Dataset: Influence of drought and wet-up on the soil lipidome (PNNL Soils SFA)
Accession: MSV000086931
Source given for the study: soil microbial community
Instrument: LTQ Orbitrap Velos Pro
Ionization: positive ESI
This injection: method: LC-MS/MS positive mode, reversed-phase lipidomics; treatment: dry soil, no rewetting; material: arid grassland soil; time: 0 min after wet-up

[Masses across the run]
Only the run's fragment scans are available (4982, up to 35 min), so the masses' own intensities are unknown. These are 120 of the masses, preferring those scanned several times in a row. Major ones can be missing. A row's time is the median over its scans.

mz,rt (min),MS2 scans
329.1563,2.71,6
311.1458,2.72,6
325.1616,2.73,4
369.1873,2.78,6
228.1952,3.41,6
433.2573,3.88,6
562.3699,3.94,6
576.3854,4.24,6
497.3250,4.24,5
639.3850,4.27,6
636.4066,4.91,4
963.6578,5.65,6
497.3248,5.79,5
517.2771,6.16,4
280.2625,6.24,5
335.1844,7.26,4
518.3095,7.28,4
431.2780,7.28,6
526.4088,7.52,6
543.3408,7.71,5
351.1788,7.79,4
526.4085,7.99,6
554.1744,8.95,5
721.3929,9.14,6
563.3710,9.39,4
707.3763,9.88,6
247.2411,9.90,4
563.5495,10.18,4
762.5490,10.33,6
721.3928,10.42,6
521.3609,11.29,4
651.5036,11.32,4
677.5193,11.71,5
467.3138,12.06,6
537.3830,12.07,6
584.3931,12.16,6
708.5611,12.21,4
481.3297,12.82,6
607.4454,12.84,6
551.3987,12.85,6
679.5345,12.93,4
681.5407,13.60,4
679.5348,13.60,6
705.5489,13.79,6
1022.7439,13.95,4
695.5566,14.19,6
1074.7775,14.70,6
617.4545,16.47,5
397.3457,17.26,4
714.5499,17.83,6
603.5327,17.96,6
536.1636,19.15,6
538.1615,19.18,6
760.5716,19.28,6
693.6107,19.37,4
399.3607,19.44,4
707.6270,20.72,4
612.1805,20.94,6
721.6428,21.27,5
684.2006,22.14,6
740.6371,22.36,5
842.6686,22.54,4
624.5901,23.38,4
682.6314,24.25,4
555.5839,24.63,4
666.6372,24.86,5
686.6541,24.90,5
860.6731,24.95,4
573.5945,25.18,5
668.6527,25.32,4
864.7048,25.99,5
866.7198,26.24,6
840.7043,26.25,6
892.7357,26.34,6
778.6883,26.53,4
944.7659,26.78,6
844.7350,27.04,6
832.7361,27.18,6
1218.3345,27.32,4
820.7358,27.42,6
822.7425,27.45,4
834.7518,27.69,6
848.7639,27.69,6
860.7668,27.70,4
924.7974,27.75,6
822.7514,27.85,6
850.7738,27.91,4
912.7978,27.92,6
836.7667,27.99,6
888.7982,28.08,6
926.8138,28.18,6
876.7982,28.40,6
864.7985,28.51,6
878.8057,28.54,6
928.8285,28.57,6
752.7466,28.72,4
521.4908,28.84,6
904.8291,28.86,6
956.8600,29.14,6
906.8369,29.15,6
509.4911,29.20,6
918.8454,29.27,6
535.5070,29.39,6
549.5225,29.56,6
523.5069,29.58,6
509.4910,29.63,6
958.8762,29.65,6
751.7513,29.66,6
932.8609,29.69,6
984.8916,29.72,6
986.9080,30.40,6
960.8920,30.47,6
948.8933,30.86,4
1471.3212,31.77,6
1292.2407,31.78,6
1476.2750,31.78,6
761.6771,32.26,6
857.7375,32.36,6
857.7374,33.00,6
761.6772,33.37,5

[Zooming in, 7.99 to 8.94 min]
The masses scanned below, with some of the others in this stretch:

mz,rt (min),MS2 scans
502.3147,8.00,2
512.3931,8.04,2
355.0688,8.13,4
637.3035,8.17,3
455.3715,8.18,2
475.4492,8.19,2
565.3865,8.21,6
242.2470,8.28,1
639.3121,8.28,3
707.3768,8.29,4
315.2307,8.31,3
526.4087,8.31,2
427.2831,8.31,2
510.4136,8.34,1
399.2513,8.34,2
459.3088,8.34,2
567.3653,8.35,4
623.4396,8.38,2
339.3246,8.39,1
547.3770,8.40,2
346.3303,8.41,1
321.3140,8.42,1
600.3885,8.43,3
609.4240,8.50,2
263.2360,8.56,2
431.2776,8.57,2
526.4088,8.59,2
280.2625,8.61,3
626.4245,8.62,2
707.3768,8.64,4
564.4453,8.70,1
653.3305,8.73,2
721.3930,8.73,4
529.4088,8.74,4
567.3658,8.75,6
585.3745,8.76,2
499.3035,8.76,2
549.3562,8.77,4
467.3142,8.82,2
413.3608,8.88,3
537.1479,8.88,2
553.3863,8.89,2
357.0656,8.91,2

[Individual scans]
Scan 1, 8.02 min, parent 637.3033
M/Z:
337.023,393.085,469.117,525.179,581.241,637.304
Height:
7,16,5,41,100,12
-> Losses from the precursor: C4H8 to 581.241. Tentative formulas, best first: C29H49O15+ 0.72. The first would be C29H48O15 as [M+H]+. Under C29H49O15+: peaks explained: 581.241 C25H41O15+, 525.179 C21H33O15+, 469.117 C17H25O15+, 393.085 C11H21O15+.

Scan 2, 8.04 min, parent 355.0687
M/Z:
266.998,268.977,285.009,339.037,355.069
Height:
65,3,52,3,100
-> Reads as siloxane background ion. (p = 0.95)

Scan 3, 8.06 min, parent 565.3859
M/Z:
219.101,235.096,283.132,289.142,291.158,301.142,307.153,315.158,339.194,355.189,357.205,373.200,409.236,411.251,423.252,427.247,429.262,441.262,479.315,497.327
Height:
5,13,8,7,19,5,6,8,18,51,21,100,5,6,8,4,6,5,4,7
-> Tentative composition C36H53O5+. (p = 0.88).
Assigned peaks:
  219.101 C13H15O3+
  235.096 C13H15O4+
  283.132 C18H19O3+
  289.142 C17H21O4+
  291.158 C17H23O4+
  301.142 C18H21O4+
  307.153 C17H23O5+
  315.158 C19H23O4+
  339.194 C22H27O3+
  355.189 C22H27O4+
  357.205 C22H29O4+
  373.200 C22H29O5+ (loss of C14H24)
  409.236 C26H33O4+ (loss of C10H20O)
  411.251 C26H35O4+ (loss of C10H18O)
  423.252 C27H35O4+ (loss of C9H18O)
  427.247 C26H35O5+ (loss of C10H18)
  429.262 C26H37O5+ (loss of C10H16)
  441.262 C27H37O5+ (loss of C9H16)
  479.315 C31H43O4+ (loss of C5H10O)
  497.327 C31H45O5+ (loss of C5H8)

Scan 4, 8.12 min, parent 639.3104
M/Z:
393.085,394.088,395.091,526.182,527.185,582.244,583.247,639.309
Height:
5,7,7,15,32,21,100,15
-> Losses from the precursor: C4H8 to 583.247. Tentative formulas, best first: C31H47N2O12+ 0.20.

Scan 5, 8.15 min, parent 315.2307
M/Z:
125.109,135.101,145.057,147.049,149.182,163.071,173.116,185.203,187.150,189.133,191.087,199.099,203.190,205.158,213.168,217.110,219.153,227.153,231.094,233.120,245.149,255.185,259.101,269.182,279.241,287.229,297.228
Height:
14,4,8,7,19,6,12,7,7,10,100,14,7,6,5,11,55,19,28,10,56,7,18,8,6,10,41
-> Tentative composition C21H31O2+. A better scan would help confirm this. Some main peaks are unassigned, so the spectrum may be mixed.

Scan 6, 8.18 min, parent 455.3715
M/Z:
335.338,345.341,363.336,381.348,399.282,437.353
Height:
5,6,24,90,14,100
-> Tentative composition C27H51O5+. A better scan would help confirm this. Some main peaks are unassigned, so the spectrum may be mixed.

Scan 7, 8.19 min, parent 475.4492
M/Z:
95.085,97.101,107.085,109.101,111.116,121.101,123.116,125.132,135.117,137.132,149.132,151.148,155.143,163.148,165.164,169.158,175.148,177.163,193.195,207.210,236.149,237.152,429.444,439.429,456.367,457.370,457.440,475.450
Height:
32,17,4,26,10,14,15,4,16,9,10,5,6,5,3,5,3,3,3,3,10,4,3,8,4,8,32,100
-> The ion is C32H59O2+. (p = 0.99).
Assigned peaks:
  95.085 C7H11+
  97.101 C7H13+
  107.085 C8H11+
  109.101 C8H13+
  111.116 C8H15+
  121.101 C9H13+
  123.116 C9H15+
  125.132 C9H17+
  135.117 C10H15+
  137.132 C10H17+
  149.132 C11H17+
  151.148 C11H19+
  155.143 C10H19O+
  163.148 C12H19+
  165.164 C12H21+
  169.158 C11H21O+
  175.148 C13H19+
  177.163 C13H21+
  193.195 C14H25+
  207.210 C15H27+
  429.444 C31H57+ (loss of CH2O2)
  439.429 C32H55+ (loss of 2 H2O)
  457.440 C32H57O+ (loss of H2O)
  475.450 C32H59O2+ precursor

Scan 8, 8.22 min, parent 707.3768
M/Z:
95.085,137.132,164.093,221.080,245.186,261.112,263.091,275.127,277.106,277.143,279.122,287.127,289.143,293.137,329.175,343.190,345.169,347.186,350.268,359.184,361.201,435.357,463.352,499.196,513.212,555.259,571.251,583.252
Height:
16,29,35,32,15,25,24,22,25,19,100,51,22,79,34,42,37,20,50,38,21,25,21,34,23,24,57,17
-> Fragments with one fitting formula: 164.093 C7H10N5+, 137.132 C10H17+, 95.085 C7H11+. Tentative formulas, best first: C42H51N4O6+ 0.11.

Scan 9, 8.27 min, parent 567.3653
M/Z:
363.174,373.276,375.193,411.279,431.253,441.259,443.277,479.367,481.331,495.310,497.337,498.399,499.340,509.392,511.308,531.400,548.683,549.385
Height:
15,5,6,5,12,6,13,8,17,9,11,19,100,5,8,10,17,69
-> Tentative composition C35H51O6+. A better scan would help confirm this.

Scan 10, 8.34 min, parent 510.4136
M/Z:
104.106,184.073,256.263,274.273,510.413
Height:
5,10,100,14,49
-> Best formula C30H55NO5 as [M+H]+; not identified further.
Assigned peaks:
  104.106 C5H14NO+
  256.263 C16H34NO+
  274.273 C16H36NO2+
  510.413 C30H56NO5+ precursor

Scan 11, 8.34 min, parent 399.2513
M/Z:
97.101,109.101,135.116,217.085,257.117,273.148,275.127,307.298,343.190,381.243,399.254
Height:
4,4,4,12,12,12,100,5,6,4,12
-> The ion is C25H35O4+. (p = 1.00).
Assigned peaks:
  97.101 C7H13+
  109.101 C8H13+
  135.116 C10H15+
  217.085 C13H13O3+ (loss of C12H22O)
  257.117 C16H17O3+ (loss of C9H18O)
  273.148 C17H21O3+ (loss of C8H14O)
  275.127 C16H19O4+ (loss of C9H16)
  343.190 C21H27O4+ (loss of C4H8)
  381.243 C25H33O3+ (loss of H2O)
  399.254 C25H35O4+ precursor

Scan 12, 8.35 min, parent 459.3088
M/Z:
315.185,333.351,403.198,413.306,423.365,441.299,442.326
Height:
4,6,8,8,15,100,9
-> Tentative composition C28H43O5+. (p = 0.76).
Assigned peaks:
  441.299 C28H41O4+ (loss of H2O)

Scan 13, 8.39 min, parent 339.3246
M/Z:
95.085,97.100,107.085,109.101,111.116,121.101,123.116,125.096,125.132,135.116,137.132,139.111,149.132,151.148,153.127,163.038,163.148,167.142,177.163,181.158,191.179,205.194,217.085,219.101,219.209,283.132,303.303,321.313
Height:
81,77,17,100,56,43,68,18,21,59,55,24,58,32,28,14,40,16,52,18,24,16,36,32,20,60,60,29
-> Ion C22H43O2+, likely [M+H]+ of C22H42O2; structure open. (p = 0.83).
Assigned peaks:
  95.085 C7H11+
  97.100 C7H13+
  107.085 C8H11+
  109.101 C8H13+
  111.116 C8H15+
  121.101 C9H13+
  123.116 C9H15+
  125.096 C8H13O+
  125.132 C9H17+
  135.116 C10H15+
  137.132 C10H17+
  139.111 C9H15O+
  149.132 C11H17+
  151.148 C11H19+ (loss of C11H24O2)
  153.127 C10H17O+ (loss of C12H26O)
  163.148 C12H19+
  167.142 C11H19O+ (loss of C11H24O)
  177.163 C13H21+
  181.158 C12H21O+ (loss of C10H22O)
  303.303 C22H39+ (loss of 2 H2O)
  321.313 C22H41O+ (loss of H2O)

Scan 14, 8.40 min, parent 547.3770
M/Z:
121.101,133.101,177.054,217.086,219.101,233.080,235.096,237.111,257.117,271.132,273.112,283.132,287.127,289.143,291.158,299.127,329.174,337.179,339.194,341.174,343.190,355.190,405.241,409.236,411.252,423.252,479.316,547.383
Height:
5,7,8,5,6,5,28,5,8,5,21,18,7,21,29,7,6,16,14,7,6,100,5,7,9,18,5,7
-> Tentative composition C36H51O4+. Another ion of the same compound would help confirm this. (p = 0.80).
Assigned peaks:
  121.101 C9H13+
  133.101 C10H13+
  177.054 C10H9O3+
  217.086 C13H13O3+
  219.101 C13H15O3+
  233.080 C13H13O4+
  235.096 C13H15O4+
  237.111 C13H17O4+
  257.117 C16H17O3+
  271.132 C17H19O3+
  273.112 C16H17O4+
  283.132 C18H19O3+
  287.127 C17H19O4+
  289.143 C17H21O4+
  291.158 C17H23O4+
  299.127 C18H19O4+
  329.174 C20H25O4+
  337.179 C22H25O3+
  339.194 C22H27O3+
  341.174 C21H25O4+
  343.190 C21H27O4+
  355.190 C22H27O4+ (loss of C14H24)
  405.241 C27H33O3+ (loss of C9H18O)
  409.236 C26H33O4+ (loss of C10H18)
  411.252 C26H35O4+ (loss of C10H16)
  423.252 C27H35O4+ (loss of C9H16)
  479.316 C31H43O4+ (loss of C5H8)

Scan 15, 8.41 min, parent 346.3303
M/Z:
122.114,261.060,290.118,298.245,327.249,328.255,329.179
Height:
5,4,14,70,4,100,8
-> Tentative composition C20H44NO3+. Some main peaks are unassigned, so the spectrum may be mixed.

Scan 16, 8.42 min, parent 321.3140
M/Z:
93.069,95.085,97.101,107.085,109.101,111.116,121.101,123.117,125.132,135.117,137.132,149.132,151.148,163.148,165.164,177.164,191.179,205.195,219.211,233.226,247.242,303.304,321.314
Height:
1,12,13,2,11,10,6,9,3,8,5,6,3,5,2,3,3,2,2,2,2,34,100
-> Comes out with scan 13, and together they fit one molecule, C22H42O2, as [M+H]+ there and [M+H-H2O]+ here. So this ion is probably C22H41O+.
Assigned peaks:
  93.069 C7H9+
  95.085 C7H11+
  97.101 C7H13+
  107.085 C8H11+
  109.101 C8H13+
  111.116 C8H15+
  121.101 C9H13+
  123.117 C9H15+ (loss of C13H26O)
  125.132 C9H17+ (loss of C13H24O)
  135.117 C10H15+ (loss of C12H26O)
  137.132 C10H17+ (loss of C12H24O)
  149.132 C11H17+ (loss of C11H24O)
  151.148 C11H19+ (loss of C11H22O)
  163.148 C12H19+ (loss of C10H22O)
  165.164 C12H21+ (loss of C10H20O)
  177.164 C13H21+ (loss of C9H20O)
  191.179 C14H23+ (loss of C8H18O)
  205.195 C15H25+ (loss of C7H16O)
  219.211 C16H27+ (loss of C6H14O)
  233.226 C17H29+ (loss of C5H12O)
  247.242 C18H31+ (loss of C4H10O)
  303.304 C22H39+ (loss of H2O)
  321.314 C22H41O+ precursor

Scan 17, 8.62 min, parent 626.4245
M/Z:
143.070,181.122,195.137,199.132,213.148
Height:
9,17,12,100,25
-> Ion C34H60NO9+, likely [M+NH4]+ of C34H56O9; structure open. (p = 0.97).
Assigned peaks:
  143.070 C7H11O3+
  181.122 C11H17O2+
  195.137 C12H19O2+
  199.132 C11H19O3+
  213.148 C12H21O3+
Chance of each structure for C34H56O9 [M+NH4]+:
  CCC1CC2CCC(O2)C(C)C(=O)OC(C(C)C)CC2CCC(O2)C(C)C(=O)OC(CC)CC2CCC(O2)C(C)C(=O)O1 (in silico): 7%
  CCC1CC2CCC(O2)C(CC)C(=O)OC(CC)CC2CCC(O2)C(C)C(=O)OC(CC)CC2CCC(O2)C(C)C(=O)O1 (in silico): 3%
  none of these: 90%

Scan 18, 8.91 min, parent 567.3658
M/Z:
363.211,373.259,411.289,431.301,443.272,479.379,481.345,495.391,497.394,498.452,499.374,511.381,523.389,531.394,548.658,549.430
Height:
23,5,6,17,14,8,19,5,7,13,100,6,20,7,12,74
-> Tentative composition C35H51O6+. A better scan would help confirm this. Some main peaks are unassigned, so the spectrum may be mixed.

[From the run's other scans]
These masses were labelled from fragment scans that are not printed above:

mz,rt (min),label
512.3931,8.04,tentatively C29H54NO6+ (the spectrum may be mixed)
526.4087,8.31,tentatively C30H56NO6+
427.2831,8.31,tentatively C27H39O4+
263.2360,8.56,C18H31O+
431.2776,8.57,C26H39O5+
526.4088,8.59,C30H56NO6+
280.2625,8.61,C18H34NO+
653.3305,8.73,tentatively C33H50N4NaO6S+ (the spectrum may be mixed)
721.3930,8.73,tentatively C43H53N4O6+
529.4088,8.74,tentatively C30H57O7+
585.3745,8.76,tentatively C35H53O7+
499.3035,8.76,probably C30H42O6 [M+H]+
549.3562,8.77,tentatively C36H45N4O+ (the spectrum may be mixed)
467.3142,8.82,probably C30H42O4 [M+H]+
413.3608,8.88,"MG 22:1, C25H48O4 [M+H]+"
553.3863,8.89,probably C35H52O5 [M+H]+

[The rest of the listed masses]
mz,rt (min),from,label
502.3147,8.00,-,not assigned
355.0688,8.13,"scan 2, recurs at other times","probably a siloxane background ion (perhaps background, or a peak's tail)"
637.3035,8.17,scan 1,not assigned
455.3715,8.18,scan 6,tentatively C27H51O5+ (the spectrum may be mixed)
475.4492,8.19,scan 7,C32H59O2+
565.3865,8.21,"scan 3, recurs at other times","tentatively C36H53O5+ (perhaps background, or a peak's tail)"
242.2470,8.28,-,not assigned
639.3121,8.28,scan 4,not assigned
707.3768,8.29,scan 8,not assigned
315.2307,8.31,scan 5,tentatively C21H31O2+ (the spectrum may be mixed)
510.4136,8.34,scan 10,probably C30H55NO5 [M+H]+
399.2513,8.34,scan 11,C25H35O4+
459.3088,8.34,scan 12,tentatively C28H43O5+
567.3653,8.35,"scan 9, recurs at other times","tentatively C35H51O6+ (perhaps background, or a peak's tail)"
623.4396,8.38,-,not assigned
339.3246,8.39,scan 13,probably C22H42O2 [M+H]+
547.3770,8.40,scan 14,tentatively C36H51O4+
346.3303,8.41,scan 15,tentatively C20H44NO3+ (the spectrum may be mixed)
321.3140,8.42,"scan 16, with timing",probably [M+H-H2O]+ of the molecule that gives 339.3246 (C22H42O2)
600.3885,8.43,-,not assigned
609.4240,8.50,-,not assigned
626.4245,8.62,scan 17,probably C34H56O9 [M+NH4]+
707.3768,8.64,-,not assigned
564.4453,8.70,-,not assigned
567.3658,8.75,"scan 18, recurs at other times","tentatively C35H51O6+ (the spectrum may be mixed) (perhaps background, or a peak's tail)"
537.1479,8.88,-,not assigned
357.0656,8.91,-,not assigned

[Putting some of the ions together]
- At 8.39 min, 2 masses probably come from one molecule, C22H42O2: 339.3246 [M+H]+ and 321.3140 [M+H-H2O]+.